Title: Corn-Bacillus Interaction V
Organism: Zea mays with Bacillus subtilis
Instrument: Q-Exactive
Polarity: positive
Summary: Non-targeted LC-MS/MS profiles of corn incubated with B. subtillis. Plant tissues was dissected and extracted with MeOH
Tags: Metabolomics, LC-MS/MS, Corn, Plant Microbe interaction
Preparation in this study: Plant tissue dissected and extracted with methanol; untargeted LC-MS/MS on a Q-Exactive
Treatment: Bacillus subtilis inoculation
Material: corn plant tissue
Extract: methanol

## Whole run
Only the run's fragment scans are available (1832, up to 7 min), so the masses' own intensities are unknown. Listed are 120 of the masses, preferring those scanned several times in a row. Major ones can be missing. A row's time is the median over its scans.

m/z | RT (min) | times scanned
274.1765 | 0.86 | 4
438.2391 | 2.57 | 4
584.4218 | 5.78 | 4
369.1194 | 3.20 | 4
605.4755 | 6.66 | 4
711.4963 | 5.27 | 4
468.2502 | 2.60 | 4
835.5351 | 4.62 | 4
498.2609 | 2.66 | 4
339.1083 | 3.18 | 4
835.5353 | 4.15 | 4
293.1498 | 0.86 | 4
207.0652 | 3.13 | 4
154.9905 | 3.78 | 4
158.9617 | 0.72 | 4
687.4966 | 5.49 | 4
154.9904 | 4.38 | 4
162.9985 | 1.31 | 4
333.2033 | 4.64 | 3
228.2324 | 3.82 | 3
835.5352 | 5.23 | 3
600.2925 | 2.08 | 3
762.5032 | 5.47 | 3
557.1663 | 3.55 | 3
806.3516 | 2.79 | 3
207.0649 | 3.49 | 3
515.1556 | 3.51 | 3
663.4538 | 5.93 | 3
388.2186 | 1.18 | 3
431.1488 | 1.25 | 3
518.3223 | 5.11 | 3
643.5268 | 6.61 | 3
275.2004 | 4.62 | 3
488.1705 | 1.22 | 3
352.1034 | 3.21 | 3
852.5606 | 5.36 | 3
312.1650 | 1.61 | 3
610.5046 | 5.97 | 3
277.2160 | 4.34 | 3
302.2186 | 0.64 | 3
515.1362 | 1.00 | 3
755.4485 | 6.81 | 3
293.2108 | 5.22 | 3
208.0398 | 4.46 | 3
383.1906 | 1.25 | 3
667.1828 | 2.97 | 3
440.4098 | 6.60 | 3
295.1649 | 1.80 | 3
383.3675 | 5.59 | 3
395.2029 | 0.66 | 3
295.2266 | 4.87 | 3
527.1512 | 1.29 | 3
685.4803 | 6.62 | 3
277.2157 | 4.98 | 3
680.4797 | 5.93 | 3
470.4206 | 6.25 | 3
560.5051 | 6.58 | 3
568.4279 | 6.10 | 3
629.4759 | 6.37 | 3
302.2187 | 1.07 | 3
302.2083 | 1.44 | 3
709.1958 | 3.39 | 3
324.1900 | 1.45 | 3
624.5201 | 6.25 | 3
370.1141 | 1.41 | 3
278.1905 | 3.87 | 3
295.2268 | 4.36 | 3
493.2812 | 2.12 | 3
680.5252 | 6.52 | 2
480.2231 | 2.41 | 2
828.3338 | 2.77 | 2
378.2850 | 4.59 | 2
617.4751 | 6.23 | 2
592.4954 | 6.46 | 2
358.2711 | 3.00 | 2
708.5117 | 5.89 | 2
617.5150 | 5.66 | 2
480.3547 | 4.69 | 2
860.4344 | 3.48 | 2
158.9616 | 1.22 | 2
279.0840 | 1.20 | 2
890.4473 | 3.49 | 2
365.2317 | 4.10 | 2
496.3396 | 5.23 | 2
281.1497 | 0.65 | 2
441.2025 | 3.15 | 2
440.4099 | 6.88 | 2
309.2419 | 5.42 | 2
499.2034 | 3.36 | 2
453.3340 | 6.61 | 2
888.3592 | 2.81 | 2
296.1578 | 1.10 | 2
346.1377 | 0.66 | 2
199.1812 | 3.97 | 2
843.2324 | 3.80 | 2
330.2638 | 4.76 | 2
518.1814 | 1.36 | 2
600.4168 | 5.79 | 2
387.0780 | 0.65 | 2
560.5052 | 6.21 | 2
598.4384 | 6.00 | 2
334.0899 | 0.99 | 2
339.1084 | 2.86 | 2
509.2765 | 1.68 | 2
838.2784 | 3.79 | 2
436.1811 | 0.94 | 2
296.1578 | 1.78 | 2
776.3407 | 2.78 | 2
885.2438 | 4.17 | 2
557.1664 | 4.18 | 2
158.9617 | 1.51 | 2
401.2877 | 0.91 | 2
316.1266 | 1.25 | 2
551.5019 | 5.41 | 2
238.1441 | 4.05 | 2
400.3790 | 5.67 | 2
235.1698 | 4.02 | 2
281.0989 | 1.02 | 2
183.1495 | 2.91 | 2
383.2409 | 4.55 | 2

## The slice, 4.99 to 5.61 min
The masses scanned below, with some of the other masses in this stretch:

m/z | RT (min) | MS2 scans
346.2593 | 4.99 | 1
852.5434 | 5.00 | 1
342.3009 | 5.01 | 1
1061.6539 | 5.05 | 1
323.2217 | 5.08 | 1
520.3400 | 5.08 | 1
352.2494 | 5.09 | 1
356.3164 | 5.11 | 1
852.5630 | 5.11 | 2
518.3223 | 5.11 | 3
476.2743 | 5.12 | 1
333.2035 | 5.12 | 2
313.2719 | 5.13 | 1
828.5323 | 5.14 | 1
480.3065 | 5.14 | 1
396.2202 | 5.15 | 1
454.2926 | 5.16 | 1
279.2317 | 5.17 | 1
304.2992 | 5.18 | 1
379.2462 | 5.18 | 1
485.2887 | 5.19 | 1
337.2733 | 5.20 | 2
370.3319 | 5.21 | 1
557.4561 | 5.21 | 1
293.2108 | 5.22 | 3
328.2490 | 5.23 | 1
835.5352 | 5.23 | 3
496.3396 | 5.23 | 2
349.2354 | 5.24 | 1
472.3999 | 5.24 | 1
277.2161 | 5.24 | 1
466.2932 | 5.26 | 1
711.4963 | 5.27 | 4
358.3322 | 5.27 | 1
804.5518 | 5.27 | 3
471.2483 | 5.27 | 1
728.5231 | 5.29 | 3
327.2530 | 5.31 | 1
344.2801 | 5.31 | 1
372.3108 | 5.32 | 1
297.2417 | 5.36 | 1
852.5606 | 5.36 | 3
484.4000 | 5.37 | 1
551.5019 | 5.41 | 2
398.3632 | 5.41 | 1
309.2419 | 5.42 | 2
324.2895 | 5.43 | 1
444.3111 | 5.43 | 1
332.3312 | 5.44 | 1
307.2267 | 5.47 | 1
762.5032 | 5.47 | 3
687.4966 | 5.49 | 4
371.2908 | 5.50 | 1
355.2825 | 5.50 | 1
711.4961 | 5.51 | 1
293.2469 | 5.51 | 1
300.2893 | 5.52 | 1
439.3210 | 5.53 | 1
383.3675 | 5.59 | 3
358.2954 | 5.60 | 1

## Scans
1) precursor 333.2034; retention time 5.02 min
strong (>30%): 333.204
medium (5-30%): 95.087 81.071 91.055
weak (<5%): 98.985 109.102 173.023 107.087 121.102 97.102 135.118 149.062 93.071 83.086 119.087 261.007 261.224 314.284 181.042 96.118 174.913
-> Tentatively the lipid FA 18:3;O2 (C18H30O4, [M+Na]+).
Peak formulas, by exact mass:
81.071: C6H9+
83.086: C6H11+
91.055: C7H7+
93.071: C7H9+
95.087: C7H11+
97.102: C7H13+
107.087: C8H11+
121.102: C9H13+
333.204: C18H30NaO4+ precursor

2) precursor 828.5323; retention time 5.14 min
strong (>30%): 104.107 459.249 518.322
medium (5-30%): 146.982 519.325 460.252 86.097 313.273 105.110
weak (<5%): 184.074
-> Low-mass fragments fit 104.107 C5H14NO+, 86.097 C5H12N+. Commonly read as 104.107 (choline), though other structures fit. Formula: undetermined. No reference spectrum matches.

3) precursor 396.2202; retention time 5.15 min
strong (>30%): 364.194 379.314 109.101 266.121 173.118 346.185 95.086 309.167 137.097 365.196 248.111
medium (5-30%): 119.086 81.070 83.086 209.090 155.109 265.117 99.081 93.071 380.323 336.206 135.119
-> Mass differences fit CH4O to 364.194. Low-mass fragments fit 137.097 C9H13O+, 119.086 C9H11+, 109.101 C8H13+, 99.081 C6H11O+, 95.086 C7H11+, 93.071 C7H9+, 83.086 C6H11+, 81.070 C6H9+. Formula: undetermined. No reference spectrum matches.

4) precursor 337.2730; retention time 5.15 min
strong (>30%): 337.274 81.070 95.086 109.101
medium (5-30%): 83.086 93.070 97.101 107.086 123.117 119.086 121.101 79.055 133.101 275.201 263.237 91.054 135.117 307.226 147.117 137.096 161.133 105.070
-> Tentatively the lipid MG 18:2 (C21H38O4, [M+H-H2O]+).
Peak formulas, by exact mass:
79.055: C6H7+
81.070: C6H9+
83.086: C6H11+
91.054: C7H7+
93.070: C7H9+
95.086: C7H11+
97.101: C7H13+
105.070: C8H9+
107.086: C8H11+
109.101: C8H13+
119.086: C9H11+
121.101: C9H13+
123.117: C9H15+
133.101: C10H13+
135.117: C10H15+
137.096: C9H13O+
147.117: C11H15+
161.133: C12H17+
263.237: C18H31O+
275.201: C18H27O2+
307.226: C19H31O3+
337.274: C21H37O3+ precursor

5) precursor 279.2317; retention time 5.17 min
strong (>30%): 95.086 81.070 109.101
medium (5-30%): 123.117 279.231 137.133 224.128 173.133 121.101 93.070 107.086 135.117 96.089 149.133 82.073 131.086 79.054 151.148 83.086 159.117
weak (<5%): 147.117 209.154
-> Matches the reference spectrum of FA 18:3: C18H30O2, ion [M+H]+. Double-bond position and branching are not determined.
Peak formulas, by exact mass:
79.054: C6H7+
81.070: C6H9+
83.086: C6H11+
93.070: C7H9+
95.086: C7H11+
107.086: C8H11+
109.101: C8H13+
121.101: C9H13+
123.117: C9H15+
131.086: C10H11+
135.117: C10H15+
137.133: C10H17+
147.117: C11H15+
149.133: C11H17+
151.148: C11H19+
209.154: C13H21O2+
279.231: C18H31O2+ precursor

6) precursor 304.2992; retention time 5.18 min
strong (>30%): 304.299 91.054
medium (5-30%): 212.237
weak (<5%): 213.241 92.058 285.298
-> Likely Benzododecinium, CCCCCCCCCCCC[N+](C)(C)Cc1ccccc1 or a close isomer (C21H38N, [M]+).
Peak formulas, by exact mass:
91.054: C7H7+
212.237: C14H30N+
304.299: C21H38N+ precursor

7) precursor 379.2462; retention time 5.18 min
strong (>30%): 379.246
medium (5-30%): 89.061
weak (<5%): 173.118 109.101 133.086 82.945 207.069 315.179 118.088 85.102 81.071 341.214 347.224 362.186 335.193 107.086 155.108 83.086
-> C20H36NaO5+; most likely C20H36O5 as [M+Na]+. No structure assigned. A better scan would help confirm this.
Peak formulas, by exact mass:
81.071: C6H9+
83.086: C6H11+
85.102: C6H13+
107.086: C8H11+
109.101: C8H13+
173.118: C9H17O3+
379.246: C20H36NaO5+ precursor

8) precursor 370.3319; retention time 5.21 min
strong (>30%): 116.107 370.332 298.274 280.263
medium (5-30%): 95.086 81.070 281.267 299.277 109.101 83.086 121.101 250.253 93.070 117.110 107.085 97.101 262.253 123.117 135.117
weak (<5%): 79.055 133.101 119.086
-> Tentatively the lipid Cer 22:1;O2 (C22H43NO3, [M+H]+).
Peak formulas, by exact mass:
79.055: C6H7+
81.070: C6H9+
83.086: C6H11+
93.070: C7H9+
95.086: C7H11+
97.101: C7H13+
107.085: C8H11+
109.101: C8H13+
116.107: C6H14NO+
119.086: C9H11+
121.101: C9H13+
123.117: C9H15+
133.101: C10H13+
135.117: C10H15+
250.253: C17H32N+
280.263: C18H34NO+
298.274: C18H36NO2+
370.332: C22H44NO3+ precursor

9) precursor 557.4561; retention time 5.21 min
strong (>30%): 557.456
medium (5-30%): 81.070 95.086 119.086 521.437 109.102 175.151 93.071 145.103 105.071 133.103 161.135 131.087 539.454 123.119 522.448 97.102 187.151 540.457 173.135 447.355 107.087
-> Comes out with scan 5, and together they fit one molecule, C18H30O2, as [M+H]+ there and [2M+H]+ here. Going by this scan only: Mass differences fit 2 H2O to 521.437. Low-mass fragments fit 119.086 C9H11+, 109.102 C8H13+, 97.102 C7H13+, 95.086 C7H11+, 93.071 C7H9+, 81.070 C6H9+. Formula: undetermined. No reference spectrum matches.

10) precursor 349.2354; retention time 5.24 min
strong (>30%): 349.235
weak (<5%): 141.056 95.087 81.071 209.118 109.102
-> Ion formula probably C19H34NaO4+.
Peak formulas, by exact mass:
81.071: C6H9+
95.087: C7H11+
109.102: C8H13+
209.118: C12H17O3+
349.235: C19H34NaO4+ precursor

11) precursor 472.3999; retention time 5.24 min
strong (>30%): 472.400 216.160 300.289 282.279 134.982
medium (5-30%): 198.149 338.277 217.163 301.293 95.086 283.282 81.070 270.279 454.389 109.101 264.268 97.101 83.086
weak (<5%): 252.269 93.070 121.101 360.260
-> Ion formula probably C27H54NO5+.
Peak formulas, by exact mass:
81.070: C6H9+
83.086: C6H11+
93.070: C7H9+
95.086: C7H11+
97.101: C7H13+
109.101: C8H13+
121.101: C9H13+
198.149: C11H20NO2+
216.160: C11H22NO3+
252.269: C17H34N+
264.268: C18H34N+
270.279: C17H36NO+
282.279: C18H36NO+
300.289: C18H38NO2+
454.389: C27H52NO4+
472.400: C27H54NO5+ precursor

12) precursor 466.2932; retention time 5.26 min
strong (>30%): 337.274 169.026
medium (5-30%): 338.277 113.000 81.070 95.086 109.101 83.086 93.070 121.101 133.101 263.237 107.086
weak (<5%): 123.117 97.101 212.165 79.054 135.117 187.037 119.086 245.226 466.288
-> [M+NH4]+ of C22H41O7P; a weak lead is CCCCCC=CCC=CCCCCCCCC(=O)OCC(O)COP(=O)(O)OC or something close to it.
Peak formulas, by exact mass:
81.070: C6H9+
83.086: C6H11+
93.070: C7H9+
95.086: C7H11+
97.101: C7H13+
107.086: C8H11+
109.101: C8H13+
113.000: CH6O4P+
121.101: C9H13+
123.117: C9H15+
133.101: C10H13+
169.026: C4H10O5P+
212.165: C12H22NO2+
263.237: C18H31O+
337.274: C21H37O3+
466.288: C22H45NO7P+ precursor

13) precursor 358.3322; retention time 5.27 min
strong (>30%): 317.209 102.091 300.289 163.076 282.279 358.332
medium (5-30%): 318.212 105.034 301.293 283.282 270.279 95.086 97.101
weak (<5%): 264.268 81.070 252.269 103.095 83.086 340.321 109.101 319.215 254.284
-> C21H44NO3+; most likely C21H43NO3 as [M+H]+. No structure assigned.

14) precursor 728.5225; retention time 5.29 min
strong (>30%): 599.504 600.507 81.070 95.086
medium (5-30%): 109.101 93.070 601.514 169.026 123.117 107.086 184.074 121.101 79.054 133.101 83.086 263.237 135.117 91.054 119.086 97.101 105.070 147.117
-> Likely CCCCCC=CCC=CCCCCCCCC(=O)OCC(COP(=O)(O)OC)OC(=O)CCCCCCCC=CCC=CCCCCC or a close isomer (C40H71O8P, [M+NH4]+).
Peak formulas, by exact mass:
79.054: C6H7+
81.070: C6H9+
83.086: C6H11+
91.054: C7H7+
93.070: C7H9+
95.086: C7H11+
97.101: C7H13+
105.070: C8H9+
107.086: C8H11+
109.101: C8H13+
119.086: C9H11+
121.101: C9H13+
123.117: C9H15+
133.101: C10H13+
135.117: C10H15+
147.117: C11H15+
169.026: C4H10O5P+
184.074: C5H15NO4P+
263.237: C18H31O+
599.504: C39H67O4+

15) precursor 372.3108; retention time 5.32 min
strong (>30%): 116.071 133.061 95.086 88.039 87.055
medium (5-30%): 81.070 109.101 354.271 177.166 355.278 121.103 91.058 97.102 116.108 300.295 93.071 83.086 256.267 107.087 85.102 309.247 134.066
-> Ion formula probably C21H42NO4+.
Peak formulas, by exact mass:
81.070: C6H9+
83.086: C6H11+
85.102: C6H13+
88.039: C3H6NO2+
93.071: C7H9+
95.086: C7H11+
97.102: C7H13+
109.101: C8H13+
116.071: C5H10NO2+

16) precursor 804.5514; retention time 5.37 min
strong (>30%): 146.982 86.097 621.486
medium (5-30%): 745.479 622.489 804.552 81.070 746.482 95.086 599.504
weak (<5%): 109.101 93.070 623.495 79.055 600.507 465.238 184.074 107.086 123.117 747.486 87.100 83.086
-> Tentatively the lipid PC 36:4 (C44H80NO8P, [M+Na]+).
Peak formulas, by exact mass:
81.070: C6H9+
86.097: C5H12N+
93.070: C7H9+
95.086: C7H11+
109.101: C8H13+
146.982: C2H5NaO4P+
745.479: C41H71NaO8P+
746.482: C41H72NaO8P+•
804.552: C44H80NNaO8P+ precursor

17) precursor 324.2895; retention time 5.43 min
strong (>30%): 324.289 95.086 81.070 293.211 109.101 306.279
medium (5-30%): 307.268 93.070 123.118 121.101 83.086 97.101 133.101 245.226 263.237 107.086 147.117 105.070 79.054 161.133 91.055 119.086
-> C20H38NO2+; most likely C20H37NO2 as [M+H]+. No structure assigned.
Peak formulas, by exact mass:
79.054: C6H7+
81.070: C6H9+
83.086: C6H11+
91.055: C7H7+
93.070: C7H9+
95.086: C7H11+
97.101: C7H13+
105.070: C8H9+
107.086: C8H11+
109.101: C8H13+
119.086: C9H11+
121.101: C9H13+
133.101: C10H13+
147.117: C11H15+
161.133: C12H17+
245.226: C18H29+
263.237: C18H31O+
306.279: C20H36NO+
324.289: C20H38NO2+ precursor

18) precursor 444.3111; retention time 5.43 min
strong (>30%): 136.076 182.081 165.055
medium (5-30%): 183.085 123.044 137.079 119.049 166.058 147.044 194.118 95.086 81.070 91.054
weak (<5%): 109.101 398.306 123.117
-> Tentatively the lipid FA 18:2 amide of tyrosine (C27H41NO4, [M+H]+).
Peak formulas, by exact mass:
81.070: C6H9+
91.054: C7H7+
95.086: C7H11+
119.049: C8H7O+
123.044: C7H7O2+
136.076: C8H10NO+
147.044: C9H7O2+
165.055: C9H9O3+
182.081: C9H12NO3+
194.118: C11H16NO2+

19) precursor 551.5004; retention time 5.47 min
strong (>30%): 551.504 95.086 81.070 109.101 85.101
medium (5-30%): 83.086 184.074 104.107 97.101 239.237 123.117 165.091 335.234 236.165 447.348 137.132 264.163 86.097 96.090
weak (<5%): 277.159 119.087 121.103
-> Low-mass fragments fit 137.132 C10H17+, 123.117 C9H15+, 109.101 C8H13+, 104.107 C5H14NO+, 97.101 C7H13+, 95.086 C7H11+, 86.097 C5H12N+, 85.101 C6H13+, 83.086 C6H11+, 81.070 C6H9+. Commonly read as 104.107 (choline), though other structures fit. Formula: undetermined. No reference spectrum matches.

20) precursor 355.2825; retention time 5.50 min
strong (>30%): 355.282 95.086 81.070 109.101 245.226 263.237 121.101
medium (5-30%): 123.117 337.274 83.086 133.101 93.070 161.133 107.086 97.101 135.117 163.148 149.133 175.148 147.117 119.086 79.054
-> C21H39O4+; most likely C21H38O4 as [M+H]+. No structure assigned.
Peak formulas, by exact mass:
79.054: C6H7+
81.070: C6H9+
83.086: C6H11+
93.070: C7H9+
95.086: C7H11+
97.101: C7H13+
107.086: C8H11+
109.101: C8H13+
119.086: C9H11+
121.101: C9H13+
123.117: C9H15+
133.101: C10H13+
135.117: C10H15+
147.117: C11H15+
149.133: C11H17+
161.133: C12H17+
163.148: C12H19+
175.148: C13H19+
245.226: C18H29+
263.237: C18H31O+
337.274: C21H37O3+
355.282: C21H39O4+ precursor

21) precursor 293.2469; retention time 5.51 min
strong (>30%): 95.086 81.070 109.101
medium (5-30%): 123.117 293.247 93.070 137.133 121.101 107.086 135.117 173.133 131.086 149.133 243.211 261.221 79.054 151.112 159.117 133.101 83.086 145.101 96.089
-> Tentatively the lipid FA 18:3 methyl ester (C19H32O2, [M+H]+).
Peak formulas, by exact mass:
79.054: C6H7+
81.070: C6H9+
83.086: C6H11+
93.070: C7H9+
95.086: C7H11+
107.086: C8H11+
109.101: C8H13+
121.101: C9H13+
123.117: C9H15+
131.086: C10H11+
133.101: C10H13+
135.117: C10H15+
137.133: C10H17+
145.101: C11H13+
149.133: C11H17+
151.112: C10H15O+
159.117: C12H15+
243.211: C18H27+
261.221: C18H29O+
293.247: C19H33O2+ precursor

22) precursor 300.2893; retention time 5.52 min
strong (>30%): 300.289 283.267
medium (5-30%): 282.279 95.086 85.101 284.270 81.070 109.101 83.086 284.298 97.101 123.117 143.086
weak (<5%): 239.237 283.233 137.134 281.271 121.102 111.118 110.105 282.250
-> The ion is C18H38NO2+.
Peak formulas, by exact mass:
81.070: C6H9+
83.086: C6H11+
85.101: C6H13+
95.086: C7H11+
97.101: C7H13+
109.101: C8H13+
123.117: C9H15+
239.237: C16H31O+
282.279: C18H36NO+
300.289: C18H38NO2+ precursor

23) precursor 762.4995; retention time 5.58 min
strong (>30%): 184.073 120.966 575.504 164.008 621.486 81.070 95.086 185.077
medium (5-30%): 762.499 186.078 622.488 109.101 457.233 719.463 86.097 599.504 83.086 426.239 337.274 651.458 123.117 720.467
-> Ion formula probably C41H74NNaO8P+. A better scan would help confirm this.
Peak formulas, by exact mass:
81.070: C6H9+
83.086: C6H11+
86.097: C5H12N+
95.086: C7H11+
109.101: C8H13+
123.117: C9H15+
164.008: C2H8NNaO4P+
719.463: C39H69NaO8P+
762.499: C41H74NNaO8P+ precursor

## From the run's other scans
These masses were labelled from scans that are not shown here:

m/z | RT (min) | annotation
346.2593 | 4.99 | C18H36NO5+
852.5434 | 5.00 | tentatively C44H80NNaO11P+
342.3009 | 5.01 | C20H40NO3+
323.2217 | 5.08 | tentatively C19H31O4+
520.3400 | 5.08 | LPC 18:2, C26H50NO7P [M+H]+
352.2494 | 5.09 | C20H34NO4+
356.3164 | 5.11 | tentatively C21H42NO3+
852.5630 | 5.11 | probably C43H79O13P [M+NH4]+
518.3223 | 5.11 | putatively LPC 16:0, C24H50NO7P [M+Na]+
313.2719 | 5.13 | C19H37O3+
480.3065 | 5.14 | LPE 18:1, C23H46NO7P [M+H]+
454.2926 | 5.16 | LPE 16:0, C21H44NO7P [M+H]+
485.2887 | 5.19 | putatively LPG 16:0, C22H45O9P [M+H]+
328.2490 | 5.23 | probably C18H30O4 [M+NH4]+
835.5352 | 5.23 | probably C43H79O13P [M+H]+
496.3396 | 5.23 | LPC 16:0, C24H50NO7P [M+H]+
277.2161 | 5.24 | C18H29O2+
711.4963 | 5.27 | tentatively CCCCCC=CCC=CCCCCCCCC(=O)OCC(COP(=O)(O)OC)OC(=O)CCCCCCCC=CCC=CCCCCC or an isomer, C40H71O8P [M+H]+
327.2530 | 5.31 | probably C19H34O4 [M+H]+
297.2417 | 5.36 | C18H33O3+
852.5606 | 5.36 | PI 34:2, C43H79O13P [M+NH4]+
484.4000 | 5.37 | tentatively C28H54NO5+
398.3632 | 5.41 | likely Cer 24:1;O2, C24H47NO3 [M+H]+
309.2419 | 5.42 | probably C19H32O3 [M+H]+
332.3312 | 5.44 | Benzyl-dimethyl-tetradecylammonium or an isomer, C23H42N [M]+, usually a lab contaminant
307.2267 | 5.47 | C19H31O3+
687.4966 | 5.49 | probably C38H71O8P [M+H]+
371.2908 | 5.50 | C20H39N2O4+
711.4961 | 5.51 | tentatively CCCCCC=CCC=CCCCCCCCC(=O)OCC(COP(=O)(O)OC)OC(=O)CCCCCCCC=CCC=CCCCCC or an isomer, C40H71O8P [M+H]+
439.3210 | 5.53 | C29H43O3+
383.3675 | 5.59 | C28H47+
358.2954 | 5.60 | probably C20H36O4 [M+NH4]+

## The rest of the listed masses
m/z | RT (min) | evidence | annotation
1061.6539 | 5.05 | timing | probably [2M+Na]+ of the molecule that gives 520.3400 (LPC 18:2)
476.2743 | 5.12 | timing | probably [M+Na]+ of the molecule that gives 454.2926 (LPE 16:0)
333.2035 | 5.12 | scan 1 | tentatively FA 18:3;O2, C18H30O4 [M+Na]+
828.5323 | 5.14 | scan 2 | no label
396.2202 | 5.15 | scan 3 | no label
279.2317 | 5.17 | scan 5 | putatively FA 18:3, C18H30O2 [M+H]+
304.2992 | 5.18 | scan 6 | likely Benzododecinium or an isomer, C21H38N [M]+, usually a lab contaminant
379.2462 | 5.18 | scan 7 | probably C20H36O5 [M+Na]+
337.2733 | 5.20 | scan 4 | tentatively MG 18:2, C21H38O4 [M+H-H2O]+
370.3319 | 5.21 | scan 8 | tentatively Cer 22:1;O2, C22H43NO3 [M+H]+
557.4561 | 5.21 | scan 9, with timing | probably [2M+H]+ of the molecule that gives 279.2317 (putatively FA 18:3)
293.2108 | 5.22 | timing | probably [M+H-H2O]+ of the molecule that gives 328.2490 (C18H30O4)
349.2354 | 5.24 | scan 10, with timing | probably [M+Na]+ of the molecule that gives 327.2530 (C19H34O4)
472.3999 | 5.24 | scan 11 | tentatively C27H54NO5+
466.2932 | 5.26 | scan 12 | tentatively CCCCCC=CCC=CCCCCCCCC(=O)OCC(O)COP(=O)(O)OC or an isomer, C22H41O7P [M+NH4]+
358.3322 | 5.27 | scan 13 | probably C21H43NO3 [M+H]+
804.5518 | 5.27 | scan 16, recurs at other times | tentatively PC 36:4, C44H80NO8P [M+Na]+ (perhaps background, or a peak's tail)
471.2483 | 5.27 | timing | probably [M+Na]+ of the molecule that gives 466.2932 (tentatively CCCCCC=CCC=CCCCCCCCC(=O)OCC(O)COP(=O)(O)OC or an isomer)
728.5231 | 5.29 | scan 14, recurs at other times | likely CCCCCC=CCC=CCCCCCCCC(=O)OCC(COP(=O)(O)OC)OC(=O)CCCCCCCC=CCC=CCCCCC or an isomer, C40H71O8P [M+NH4]+ (perhaps background, or a peak's tail)
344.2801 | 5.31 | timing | probably [M+NH4]+ of the molecule that gives 327.2530 (C19H34O4)
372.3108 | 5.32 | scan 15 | tentatively C21H42NO4+
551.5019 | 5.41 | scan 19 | no label
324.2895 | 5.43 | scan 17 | probably C20H37NO2 [M+H]+
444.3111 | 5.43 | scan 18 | tentatively FA 18:2 amide of tyrosine, C27H41NO4 [M+H]+
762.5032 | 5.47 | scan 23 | tentatively C41H74NNaO8P+
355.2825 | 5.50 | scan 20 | probably C21H38O4 [M+H]+
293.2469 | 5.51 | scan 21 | tentatively FA 18:3 methyl ester, C19H32O2 [M+H]+
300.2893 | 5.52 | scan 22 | C18H38NO2+

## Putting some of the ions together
- At 5.08 min, 2 masses probably come from one molecule, LPC 18:2 (C26H50NO7P): 520.3400 [M+H]+ and 1061.6539 [2M+Na]+.
- At 5.16 min, 2 masses probably come from one molecule, LPE 16:0 (C21H44NO7P): 454.2926 [M+H]+ and 476.2743 [M+Na]+.
- At 5.17 min, 2 masses probably come from one molecule, putatively FA 18:3 (C18H30O2): 279.2317 [M+H]+ and 557.4561 [2M+H]+.
- At 5.23 min, 2 masses probably come from one molecule, C18H30O4: 328.2490 [M+NH4]+ and 293.2108 [M+H-H2O]+.
- At 5.26 min, 2 masses probably come from one molecule, tentatively CCCCCC=CCC=CCCCCCCCC(=O)OCC(O)COP(=O)(O)OC or an isomer (C22H41O7P): 466.2932 [M+NH4]+ and 471.2483 [M+Na]+.
- At 5.31 min, 3 masses probably come from one molecule, C19H34O4: 327.2530 [M+H]+, 349.2354 [M+Na]+ and 344.2801 [M+NH4]+.